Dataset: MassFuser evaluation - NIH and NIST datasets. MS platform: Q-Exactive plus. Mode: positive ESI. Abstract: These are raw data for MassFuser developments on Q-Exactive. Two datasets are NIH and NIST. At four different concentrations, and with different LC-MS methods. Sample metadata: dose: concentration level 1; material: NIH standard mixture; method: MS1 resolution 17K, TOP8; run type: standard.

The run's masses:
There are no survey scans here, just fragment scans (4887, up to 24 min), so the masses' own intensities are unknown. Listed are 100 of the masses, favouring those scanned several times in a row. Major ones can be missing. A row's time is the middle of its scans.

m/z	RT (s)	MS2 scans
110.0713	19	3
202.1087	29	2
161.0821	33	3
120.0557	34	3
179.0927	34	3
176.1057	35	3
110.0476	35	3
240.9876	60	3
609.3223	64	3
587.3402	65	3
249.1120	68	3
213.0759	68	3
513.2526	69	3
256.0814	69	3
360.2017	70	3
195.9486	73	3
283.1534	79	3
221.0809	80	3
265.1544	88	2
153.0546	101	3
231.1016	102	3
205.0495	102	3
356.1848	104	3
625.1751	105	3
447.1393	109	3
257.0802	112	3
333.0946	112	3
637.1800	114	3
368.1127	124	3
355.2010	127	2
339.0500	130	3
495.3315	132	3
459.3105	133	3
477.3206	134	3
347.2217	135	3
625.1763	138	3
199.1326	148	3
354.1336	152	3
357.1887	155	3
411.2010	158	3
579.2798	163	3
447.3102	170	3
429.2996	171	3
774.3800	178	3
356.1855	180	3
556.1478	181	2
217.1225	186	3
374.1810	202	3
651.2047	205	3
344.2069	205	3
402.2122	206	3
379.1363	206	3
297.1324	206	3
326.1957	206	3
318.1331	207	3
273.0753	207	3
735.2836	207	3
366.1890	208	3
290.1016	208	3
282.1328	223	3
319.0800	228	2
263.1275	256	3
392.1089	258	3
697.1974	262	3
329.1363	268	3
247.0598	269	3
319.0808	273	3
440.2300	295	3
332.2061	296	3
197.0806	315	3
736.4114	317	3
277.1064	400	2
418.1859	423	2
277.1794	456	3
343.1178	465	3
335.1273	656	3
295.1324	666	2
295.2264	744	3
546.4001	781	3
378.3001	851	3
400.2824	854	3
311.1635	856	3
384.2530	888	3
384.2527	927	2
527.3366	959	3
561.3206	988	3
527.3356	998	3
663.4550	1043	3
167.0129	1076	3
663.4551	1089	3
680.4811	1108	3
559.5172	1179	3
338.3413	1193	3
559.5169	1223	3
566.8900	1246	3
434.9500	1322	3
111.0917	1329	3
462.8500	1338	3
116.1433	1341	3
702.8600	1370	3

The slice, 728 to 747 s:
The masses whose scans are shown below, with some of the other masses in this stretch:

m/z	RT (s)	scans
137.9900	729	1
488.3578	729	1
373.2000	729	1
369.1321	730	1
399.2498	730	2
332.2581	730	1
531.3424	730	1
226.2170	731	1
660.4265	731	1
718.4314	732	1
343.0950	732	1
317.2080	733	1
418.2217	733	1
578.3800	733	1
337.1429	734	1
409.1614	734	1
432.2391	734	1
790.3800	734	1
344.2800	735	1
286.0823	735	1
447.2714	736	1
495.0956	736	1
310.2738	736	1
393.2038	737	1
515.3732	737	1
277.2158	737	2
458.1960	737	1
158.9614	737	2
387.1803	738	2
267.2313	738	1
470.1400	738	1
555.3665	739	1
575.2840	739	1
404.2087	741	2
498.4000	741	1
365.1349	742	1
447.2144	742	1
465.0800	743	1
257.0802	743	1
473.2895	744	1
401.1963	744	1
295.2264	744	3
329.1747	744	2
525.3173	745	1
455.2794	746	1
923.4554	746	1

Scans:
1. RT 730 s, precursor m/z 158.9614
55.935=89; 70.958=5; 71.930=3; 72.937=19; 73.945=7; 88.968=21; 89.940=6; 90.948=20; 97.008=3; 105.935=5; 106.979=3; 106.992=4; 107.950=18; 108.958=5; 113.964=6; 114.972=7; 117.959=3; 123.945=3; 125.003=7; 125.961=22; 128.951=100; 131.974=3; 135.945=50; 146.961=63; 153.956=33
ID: Reads as salt cluster ion.

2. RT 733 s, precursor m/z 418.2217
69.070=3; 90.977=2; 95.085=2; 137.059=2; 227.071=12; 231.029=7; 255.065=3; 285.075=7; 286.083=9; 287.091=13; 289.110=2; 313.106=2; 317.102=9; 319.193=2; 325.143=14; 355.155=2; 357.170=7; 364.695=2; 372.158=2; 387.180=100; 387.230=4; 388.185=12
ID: Mass differences fit CH5N to 387.180. Formula candidates: C23H32NO6+ 0.58. Assuming C23H32NO6+: assigned product ions: 387.180 C22H27O6+, 357.170 C21H25O5+, 325.143 C20H21O4+, 317.102 C17H17O6+, 287.091 C16H15O5+, 231.029 C12H7O5+, 227.071 C14H11O3+. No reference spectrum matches.

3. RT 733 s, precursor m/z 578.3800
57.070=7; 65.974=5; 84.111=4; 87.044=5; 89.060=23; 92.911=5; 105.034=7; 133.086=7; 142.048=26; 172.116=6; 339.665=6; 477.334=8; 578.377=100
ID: Low-mass fragments fit 89.060 C4H9O2+, 87.044 C4H7O2+, 57.070 C4H9+. Formula: undetermined. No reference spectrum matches.

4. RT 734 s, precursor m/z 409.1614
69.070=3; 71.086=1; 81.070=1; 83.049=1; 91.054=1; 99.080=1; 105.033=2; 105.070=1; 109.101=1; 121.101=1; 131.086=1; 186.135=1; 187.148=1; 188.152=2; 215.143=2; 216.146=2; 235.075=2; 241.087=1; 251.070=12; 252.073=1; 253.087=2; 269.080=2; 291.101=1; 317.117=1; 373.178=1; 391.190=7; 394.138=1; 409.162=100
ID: Tentatively (+)Gomisin-M2, COc1cc2c(c(OC)c1OC)-c1c(cc3c(c1O)OCO3)CC(C)C(C)C2 or a related isomer (C22H26O6, [M+Na]+). Another ion of the same compound would help confirm this.
Fragment ions:
  409.162: precursor
  317.117: C21H17O3+
  269.080: C16H13O4+ (C6H13NaO2 lost)
  253.087: C16H13O3+ (C6H13NaO3 lost)
  251.070: C16H11O3+
  235.075: C16H11O2+
  215.143: C15H19O+ (C7H7NaO5 lost)
  187.148: C14H19+
  131.086: C10H11+
  121.101: C9H13+
  109.101: C8H13+
  105.070: C8H9+
  105.033: C7H5O+
  99.080: C6H11O+
  91.054: C7H7+
  83.049: C5H7O+
  81.070: C6H9+
  71.086: C5H11+
  69.070: C5H9+

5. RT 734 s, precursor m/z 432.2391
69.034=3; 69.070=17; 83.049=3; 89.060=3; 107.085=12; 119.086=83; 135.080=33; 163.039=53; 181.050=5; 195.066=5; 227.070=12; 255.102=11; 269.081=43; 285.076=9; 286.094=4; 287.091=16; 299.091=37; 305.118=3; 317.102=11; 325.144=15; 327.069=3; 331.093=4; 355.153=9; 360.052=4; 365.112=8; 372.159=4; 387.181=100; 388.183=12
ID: Tentative composition C24H34NO6+. A better scan would help confirm this.
Fragment ions:
  387.181: C22H27O6+ (C2H7N lost)
  355.153: C21H23O5+
  317.102: C17H17O6+ (C7H17N lost)
  287.091: C16H15O5+ (C8H19NO lost)
  255.102: C16H15O3+ (C8H19NO3 lost)
  227.070: C14H11O3+
  195.066: C10H11O4+
  181.050: C9H9O4+
  163.039: C9H7O3+
  135.080: C9H11O+
  119.086: C9H11+
  107.085: C8H11+
  69.070: C5H9+

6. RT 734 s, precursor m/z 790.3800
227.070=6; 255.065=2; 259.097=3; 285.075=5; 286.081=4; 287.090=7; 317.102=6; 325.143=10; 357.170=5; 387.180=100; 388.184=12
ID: Tentatively (+)Gomisin-M2, COc1cc2c(c(OC)c1OC)-c1c(cc3c(c1O)OCO3)CC(C)C(C)C2 or a related isomer (C22H26O6, [2M+NH4]+). Likely class: Tannins. Another ion of the same compound would help confirm this.
Fragment ions:
  387.180: C22H27O6+
  357.170: C21H25O5+
  325.143: C20H21O4+
  317.102: C17H17O6+
  287.090: C16H15O5+
  285.075: C16H13O5+
  227.070: C14H11O3+

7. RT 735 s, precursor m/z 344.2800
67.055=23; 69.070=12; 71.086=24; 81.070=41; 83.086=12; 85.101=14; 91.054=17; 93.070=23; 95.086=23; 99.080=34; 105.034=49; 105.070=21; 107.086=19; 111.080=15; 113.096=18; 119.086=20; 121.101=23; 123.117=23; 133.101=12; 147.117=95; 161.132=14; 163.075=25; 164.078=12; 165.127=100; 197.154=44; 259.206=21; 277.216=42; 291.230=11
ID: Tentative composition C19H38NO4+.
Fragment ions:
  277.216: C18H29O2+
  259.206: C18H27O+
  197.154: C12H21O2+ (C7H17NO2 lost)
  165.127: C11H17O+
  163.075: C10H11O2+
  161.132: C12H17+
  147.117: C11H15+
  133.101: C10H13+
  123.117: C9H15+
  121.101: C9H13+
  119.086: C9H11+
  113.096: C7H13O+
  111.080: C7H11O+
  107.086: C8H11+
  105.070: C8H9+
  105.034: C7H5O+
  99.080: C6H11O+
  95.086: C7H11+
  93.070: C7H9+
  91.054: C7H7+
  85.101: C6H13+
  83.086: C6H11+
  81.070: C6H9+
  71.086: C5H11+
  69.070: C5H9+
  67.055: C5H7+

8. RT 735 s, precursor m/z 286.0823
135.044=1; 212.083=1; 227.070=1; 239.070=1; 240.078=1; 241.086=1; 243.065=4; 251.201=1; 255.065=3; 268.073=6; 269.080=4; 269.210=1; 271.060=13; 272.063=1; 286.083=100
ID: Tentative composition C14H12N3O4+.
Fragment ions:
  286.083: precursor
  271.060: C13H9N3O4+•
  269.080: C14H11N3O3+•
  268.073: C14H10N3O3+ (H2O lost)
  255.065: C13H9N3O3+•
  240.078: C13H10N3O2+ (CH2O2 lost)
  212.083: C12H10N3O+ (C2H2O3 lost)
  135.044: C8H7O2+ (C6H5N3O2 lost)

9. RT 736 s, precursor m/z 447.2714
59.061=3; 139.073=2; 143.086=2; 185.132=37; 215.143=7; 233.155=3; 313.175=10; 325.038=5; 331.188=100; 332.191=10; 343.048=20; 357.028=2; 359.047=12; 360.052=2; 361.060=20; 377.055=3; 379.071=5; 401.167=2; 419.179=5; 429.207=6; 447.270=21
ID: Tentative composition C24H40NaO6+.
Fragment ions:
  447.270: precursor
  331.188: C18H28NaO4+ (C6H12O2 lost)
  215.143: C15H19O+
  185.132: C14H17+

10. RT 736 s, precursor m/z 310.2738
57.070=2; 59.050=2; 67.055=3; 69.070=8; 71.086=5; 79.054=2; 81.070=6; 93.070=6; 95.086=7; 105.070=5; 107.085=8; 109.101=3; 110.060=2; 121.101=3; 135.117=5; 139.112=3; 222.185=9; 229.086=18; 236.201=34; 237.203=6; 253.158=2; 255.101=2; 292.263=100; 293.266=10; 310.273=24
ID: The ion is C19H36NO2+.
Fragment ions:
  310.273: precursor
  292.263: C19H34NO+ (H2O lost)
  236.201: C15H26NO+ (C4H10O lost)
  222.185: C14H24NO+ (C5H12O lost)
  135.117: C10H15+ (C9H21NO2 lost)
  107.085: C8H11+
  105.070: C8H9+
  95.086: C7H11+
  93.070: C7H9+
  81.070: C6H9+
  71.086: C5H11+
  69.070: C5H9+

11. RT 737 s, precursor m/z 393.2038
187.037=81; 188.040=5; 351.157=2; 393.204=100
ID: Ion C23H30NaO4+, likely [M+Na]+ of C23H30O4; structure open.
Fragment ions:
  393.204: precursor
  187.037: C9H8NaO3+

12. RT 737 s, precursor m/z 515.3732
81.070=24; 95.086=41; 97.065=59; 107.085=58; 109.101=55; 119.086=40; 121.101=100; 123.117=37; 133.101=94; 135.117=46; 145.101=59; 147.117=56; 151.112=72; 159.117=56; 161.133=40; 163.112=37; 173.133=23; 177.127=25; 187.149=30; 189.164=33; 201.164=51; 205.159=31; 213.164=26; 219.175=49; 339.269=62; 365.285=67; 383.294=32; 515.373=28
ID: Ion C32H51O5+, likely [M+H]+ of C32H50O5; structure open.
Structure candidates, most likely first:
  Alisol B 23-acetate, CC(=O)OC(CC(C)C1=C2CC(O)C3C4(C)CCC(=O)C(C)(C)C4CCC3(C)C2(C)CC1)C1OC1(C)C as [M+H]+, p=0.06
  alisol A 24-acetate, CC(=O)OC(C(O)CC(C)C1=C2CC(O)C3C4(C)CCC(=O)C(C)(C)C4CCC3(C)C2(C)CC1)C(C)(C)O as [M+H-H2O]+, p=0.06
  other, p=0.88
Fragment ions:
  515.373: precursor
  383.294: C26H39O2+ (C6H12O3 lost)
  365.285: C26H37O+ (C6H14O4 lost)
  339.269: C24H35O+ (C8H16O4 lost)
  219.175: C15H23O+
  213.164: C16H21+
  205.159: C14H21O+
  201.164: C15H21+
  189.164: C14H21+
  187.149: C14H19+
  177.127: C12H17O+
  173.133: C13H17+
  163.112: C11H15O+
  161.133: C12H17+
  159.117: C12H15+
  151.112: C10H15O+
  147.117: C11H15+
  145.101: C11H13+
  135.117: C10H15+
  133.101: C10H13+
  123.117: C9H15+
  121.101: C9H13+
  119.086: C9H11+
  109.101: C8H13+
  107.085: C8H11+
  97.065: C6H9O+
  95.086: C7H11+
  81.070: C6H9+

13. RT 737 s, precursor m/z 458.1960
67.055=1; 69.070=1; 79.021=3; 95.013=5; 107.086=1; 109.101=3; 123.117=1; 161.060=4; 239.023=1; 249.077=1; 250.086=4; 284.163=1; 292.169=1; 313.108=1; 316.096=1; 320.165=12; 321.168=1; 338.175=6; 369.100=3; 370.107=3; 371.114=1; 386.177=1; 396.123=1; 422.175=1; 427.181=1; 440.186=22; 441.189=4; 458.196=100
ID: Tentative composition C28H28NO5+.
Fragment ions:
  458.196: precursor
  440.186: C28H26NO4+ (H2O lost)
  422.175: C28H24NO3+ (2 H2O lost)
  396.123: C25H18NO4+
  386.177: C25H24NO3+ (C3H4O2 lost)
  370.107: C23H16NO4+ (C5H12O lost)
  369.100: C23H15NO4+•
  338.175: C21H24NO3+ (C7H4O2 lost)
  320.165: C21H22NO2+ (C7H6O3 lost)
  292.169: C20H22NO+ (C8H6O4 lost)
  284.163: C18H22NO2+ (C10H6O3 lost)
  250.086: C16H12NO2+
  161.060: C10H9O2+
  109.101: C8H13+
  107.086: C8H11+
  95.013: C5H3O2+
  69.070: C5H9+
  67.055: C5H7+

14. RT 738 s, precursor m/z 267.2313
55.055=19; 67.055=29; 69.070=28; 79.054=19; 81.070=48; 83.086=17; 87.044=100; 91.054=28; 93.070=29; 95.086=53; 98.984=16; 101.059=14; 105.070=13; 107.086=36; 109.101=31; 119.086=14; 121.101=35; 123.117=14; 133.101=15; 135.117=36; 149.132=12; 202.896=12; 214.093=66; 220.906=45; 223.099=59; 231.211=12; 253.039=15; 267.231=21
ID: Tentative composition C17H31O2+.
Fragment ions:
  267.231: precursor
  231.211: C17H27+ (2 H2O lost)
  149.132: C11H17+ (C6H14O2 lost)
  135.117: C10H15+ (C7H16O2 lost)
  133.101: C10H13+
  123.117: C9H15+ (C8H16O2 lost)
  121.101: C9H13+ (C8H18O2 lost)
  119.086: C9H11+
  109.101: C8H13+ (C9H18O2 lost)
  107.086: C8H11+ (C9H20O2 lost)
  105.070: C8H9+
  101.059: C5H9O2+ (C12H22 lost)
  95.086: C7H11+ (C10H20O2 lost)
  93.070: C7H9+ (C10H22O2 lost)
  91.054: C7H7+
  87.044: C4H7O2+ (C13H24 lost)
  83.086: C6H11+ (C11H20O2 lost)
  81.070: C6H9+ (C11H22O2 lost)
  79.054: C6H7+ (C11H24O2 lost)
  69.070: C5H9+ (C12H22O2 lost)
  67.055: C5H7+
  55.055: C4H7+

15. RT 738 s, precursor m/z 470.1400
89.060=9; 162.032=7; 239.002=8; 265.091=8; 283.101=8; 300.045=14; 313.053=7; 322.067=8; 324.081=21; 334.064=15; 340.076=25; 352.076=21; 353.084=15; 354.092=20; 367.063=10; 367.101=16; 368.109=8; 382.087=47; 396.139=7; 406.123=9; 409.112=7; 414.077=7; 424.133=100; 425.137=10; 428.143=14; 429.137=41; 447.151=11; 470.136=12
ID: Mass differences fit CH2O2 to 424.133, C6H10O4 to 324.081. Formula candidates: C19H24N3O11+ 0.51. The first would be C19H23N3O11 as [M+H]+. Assuming C19H24N3O11+: peaks explained: 424.133 C18H22N3O9+, 414.077 C15H16N3O11+, 406.123 C18H20N3O8+, 396.139 C17H22N3O8+, 382.087 C15H16N3O9+, 368.109 C15H18N3O8+, 354.092 C14H16N3O8+, 353.084 C11H17N2O11+, 352.076 C14H14N3O8+, 340.076 C13H14N3O8+, 324.081 C13H14N3O7+, 322.067 C13H12N3O7+, 313.053 C8H13N2O11+, 300.045 C10H10N3O8+, 89.060 C4H9O2+. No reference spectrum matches.

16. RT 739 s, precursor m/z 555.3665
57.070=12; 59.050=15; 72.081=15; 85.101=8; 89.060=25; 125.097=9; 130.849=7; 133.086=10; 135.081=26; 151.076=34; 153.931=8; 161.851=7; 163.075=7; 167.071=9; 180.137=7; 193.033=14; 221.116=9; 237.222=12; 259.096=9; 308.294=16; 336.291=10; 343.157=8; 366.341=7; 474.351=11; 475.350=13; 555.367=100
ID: Low-mass fragments fit 135.081 C9H11O+, 125.097 C8H13O+, 89.060 C4H9O2+, 85.101 C6H13+, 72.081 C4H10N+, 59.050 C3H7O+, 57.070 C4H9+. Formula: undetermined. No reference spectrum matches.

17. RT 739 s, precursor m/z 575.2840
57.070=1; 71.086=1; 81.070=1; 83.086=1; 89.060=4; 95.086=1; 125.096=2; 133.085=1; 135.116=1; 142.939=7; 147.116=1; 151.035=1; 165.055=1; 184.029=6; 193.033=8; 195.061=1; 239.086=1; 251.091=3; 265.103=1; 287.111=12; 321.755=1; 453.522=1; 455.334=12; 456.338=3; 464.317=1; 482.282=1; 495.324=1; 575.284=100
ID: Low-mass fragments fit 147.116 C11H15+, 135.116 C10H15+, 95.086 C7H11+, 89.060 C4H9O2+, 81.070 C6H9+, 71.086 C5H11+, 57.070 C4H9+. Formula: undetermined. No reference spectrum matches.

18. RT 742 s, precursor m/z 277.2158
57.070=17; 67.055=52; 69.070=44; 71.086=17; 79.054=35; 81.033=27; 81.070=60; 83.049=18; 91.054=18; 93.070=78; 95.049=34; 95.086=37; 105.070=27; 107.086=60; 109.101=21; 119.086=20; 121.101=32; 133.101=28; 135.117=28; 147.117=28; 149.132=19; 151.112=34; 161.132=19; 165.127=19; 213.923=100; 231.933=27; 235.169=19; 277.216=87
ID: The ion is C18H29O2+.
Fragment ions:
  277.216: precursor
  235.169: C15H23O2+ (C3H6 lost)
  165.127: C11H17O+ (C7H12O lost)
  161.132: C12H17+ (C6H12O2 lost)
  151.112: C10H15O+ (C8H14O lost)
  149.132: C11H17+ (C7H12O2 lost)
  147.117: C11H15+ (C7H14O2 lost)
  135.117: C10H15+ (C8H14O2 lost)
  133.101: C10H13+ (C8H16O2 lost)
  121.101: C9H13+ (C9H16O2 lost)
  119.086: C9H11+ (C9H18O2 lost)
  109.101: C8H13+ (C10H16O2 lost)
  107.086: C8H11+ (C10H18O2 lost)
  105.070: C8H9+ (C10H20O2 lost)
  95.086: C7H11+ (C11H18O2 lost)
  95.049: C6H7O+ (C12H22O lost)
  93.070: C7H9+ (C11H20O2 lost)
  91.054: C7H7+ (C11H22O2 lost)
  83.049: C5H7O+ (C13H22O lost)
  81.070: C6H9+ (C12H20O2 lost)
  81.033: C5H5O+ (C13H24O lost)
  79.054: C6H7+ (C12H22O2 lost)
  71.086: C5H11+
  69.070: C5H9+
  67.055: C5H7+
  57.070: C4H9+

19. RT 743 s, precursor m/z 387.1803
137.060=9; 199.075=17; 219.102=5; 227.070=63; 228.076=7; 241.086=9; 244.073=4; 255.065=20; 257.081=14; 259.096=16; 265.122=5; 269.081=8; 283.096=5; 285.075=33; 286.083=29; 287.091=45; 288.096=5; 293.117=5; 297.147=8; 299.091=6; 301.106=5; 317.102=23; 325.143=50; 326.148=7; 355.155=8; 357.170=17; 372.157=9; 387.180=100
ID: Elutes with scan 4, and the two masses fit one molecule, C22H26O6, as [M+Na]+ there and [M+H]+ here. So this ion is probably C22H27O6+.
Fragment ions:
  387.180: precursor
  372.157: C21H24O6+•
  357.170: C21H25O5+ (CH2O lost)
  355.155: C21H23O5+ (CH4O lost)
  325.143: C20H21O4+ (C2H6O2 lost)
  317.102: C17H17O6+ (C5H10 lost)
  301.106: C17H17O5+ (C5H10O lost)
  299.091: C17H15O5+ (C5H12O lost)
  297.147: C19H21O3+ (C3H6O3 lost)
  293.117: C19H17O3+
  287.091: C16H15O5+ (C6H12O lost)
  286.083: C16H14O5+•
  285.075: C16H13O5+ (C6H14O lost)
  283.096: C17H15O4+ (C5H12O2 lost)
  269.081: C16H13O4+ (C6H14O2 lost)
  265.122: C18H17O2+ (C4H10O4 lost)
  259.096: C15H15O4+ (C7H12O2 lost)
  257.081: C15H13O4+ (C7H14O2 lost)
  255.065: C15H11O4+ (C7H16O2 lost)
  241.086: C15H13O3+ (C7H14O3 lost)
  227.070: C14H11O3+ (C8H16O3 lost)
  219.102: C13H15O3+ (C9H12O3 lost)
  199.075: C13H11O2+ (C9H16O4 lost)
  137.060: C8H9O2+

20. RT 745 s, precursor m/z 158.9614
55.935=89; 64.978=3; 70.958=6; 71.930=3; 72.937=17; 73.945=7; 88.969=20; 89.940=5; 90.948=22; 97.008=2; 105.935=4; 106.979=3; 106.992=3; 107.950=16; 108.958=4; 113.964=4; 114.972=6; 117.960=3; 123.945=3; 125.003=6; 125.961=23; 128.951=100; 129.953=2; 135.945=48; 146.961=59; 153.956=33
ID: Reads as salt cluster ion.

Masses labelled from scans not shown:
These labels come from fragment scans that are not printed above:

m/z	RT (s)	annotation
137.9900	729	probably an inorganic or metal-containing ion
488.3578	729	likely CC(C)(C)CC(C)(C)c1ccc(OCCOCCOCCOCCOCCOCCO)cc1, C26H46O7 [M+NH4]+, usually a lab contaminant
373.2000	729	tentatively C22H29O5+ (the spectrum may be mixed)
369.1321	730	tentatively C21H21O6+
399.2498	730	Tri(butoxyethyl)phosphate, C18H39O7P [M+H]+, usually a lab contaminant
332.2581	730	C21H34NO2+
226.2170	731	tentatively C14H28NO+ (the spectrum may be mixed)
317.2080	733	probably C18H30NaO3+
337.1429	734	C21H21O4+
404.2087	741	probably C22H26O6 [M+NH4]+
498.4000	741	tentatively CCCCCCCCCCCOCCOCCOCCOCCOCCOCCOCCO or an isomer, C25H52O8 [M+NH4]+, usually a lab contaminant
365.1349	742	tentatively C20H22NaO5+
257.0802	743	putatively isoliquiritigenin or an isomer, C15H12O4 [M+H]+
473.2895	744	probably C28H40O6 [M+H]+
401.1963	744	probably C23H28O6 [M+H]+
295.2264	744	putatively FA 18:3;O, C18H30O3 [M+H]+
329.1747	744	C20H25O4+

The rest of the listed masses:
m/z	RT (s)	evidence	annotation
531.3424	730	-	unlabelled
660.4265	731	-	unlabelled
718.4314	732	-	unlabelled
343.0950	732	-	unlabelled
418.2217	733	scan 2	unlabelled
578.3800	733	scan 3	unlabelled
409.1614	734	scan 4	tentatively (+)Gomisin-M2 or an isomer, C22H26O6 [M+Na]+
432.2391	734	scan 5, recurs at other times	tentatively C24H34NO6+ (perhaps background, or a peak's tail)
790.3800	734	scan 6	tentatively (+)Gomisin-M2 or an isomer, C22H26O6 [2M+NH4]+
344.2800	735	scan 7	tentatively C19H38NO4+
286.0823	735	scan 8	tentatively C14H12N3O4+
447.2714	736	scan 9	tentatively C24H40NaO6+
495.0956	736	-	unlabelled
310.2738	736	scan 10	C19H36NO2+
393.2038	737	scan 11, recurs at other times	probably C23H30O4 [M+Na]+ (perhaps background, or a peak's tail)
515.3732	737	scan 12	probably C32H50O5 [M+H]+
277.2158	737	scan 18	C18H29O2+
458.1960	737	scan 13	tentatively C28H28NO5+
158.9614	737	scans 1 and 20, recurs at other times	probably a salt cluster ion (perhaps background, or a peak's tail)
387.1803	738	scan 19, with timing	probably [M+H]+ of the molecule that gives 409.1614 (tentatively (+)Gomisin-M2 or an isomer)
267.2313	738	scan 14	tentatively C17H31O2+
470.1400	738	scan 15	unlabelled
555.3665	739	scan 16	unlabelled
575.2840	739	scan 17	unlabelled
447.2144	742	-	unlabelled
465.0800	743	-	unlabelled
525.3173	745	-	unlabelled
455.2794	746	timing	probably [M+H-H2O]+ of the molecule that gives 473.2895 (C28H40O6)
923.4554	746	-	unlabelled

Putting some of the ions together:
- At 734 s, 2 masses probably come from one molecule, tentatively (+)Gomisin-M2 or an isomer (C22H26O6): 409.1614 [M+Na]+ and 387.1803 [M+H]+.
- At 744 s, 2 masses probably come from one molecule, C28H40O6: 473.2895 [M+H]+ and 455.2794 [M+H-H2O]+.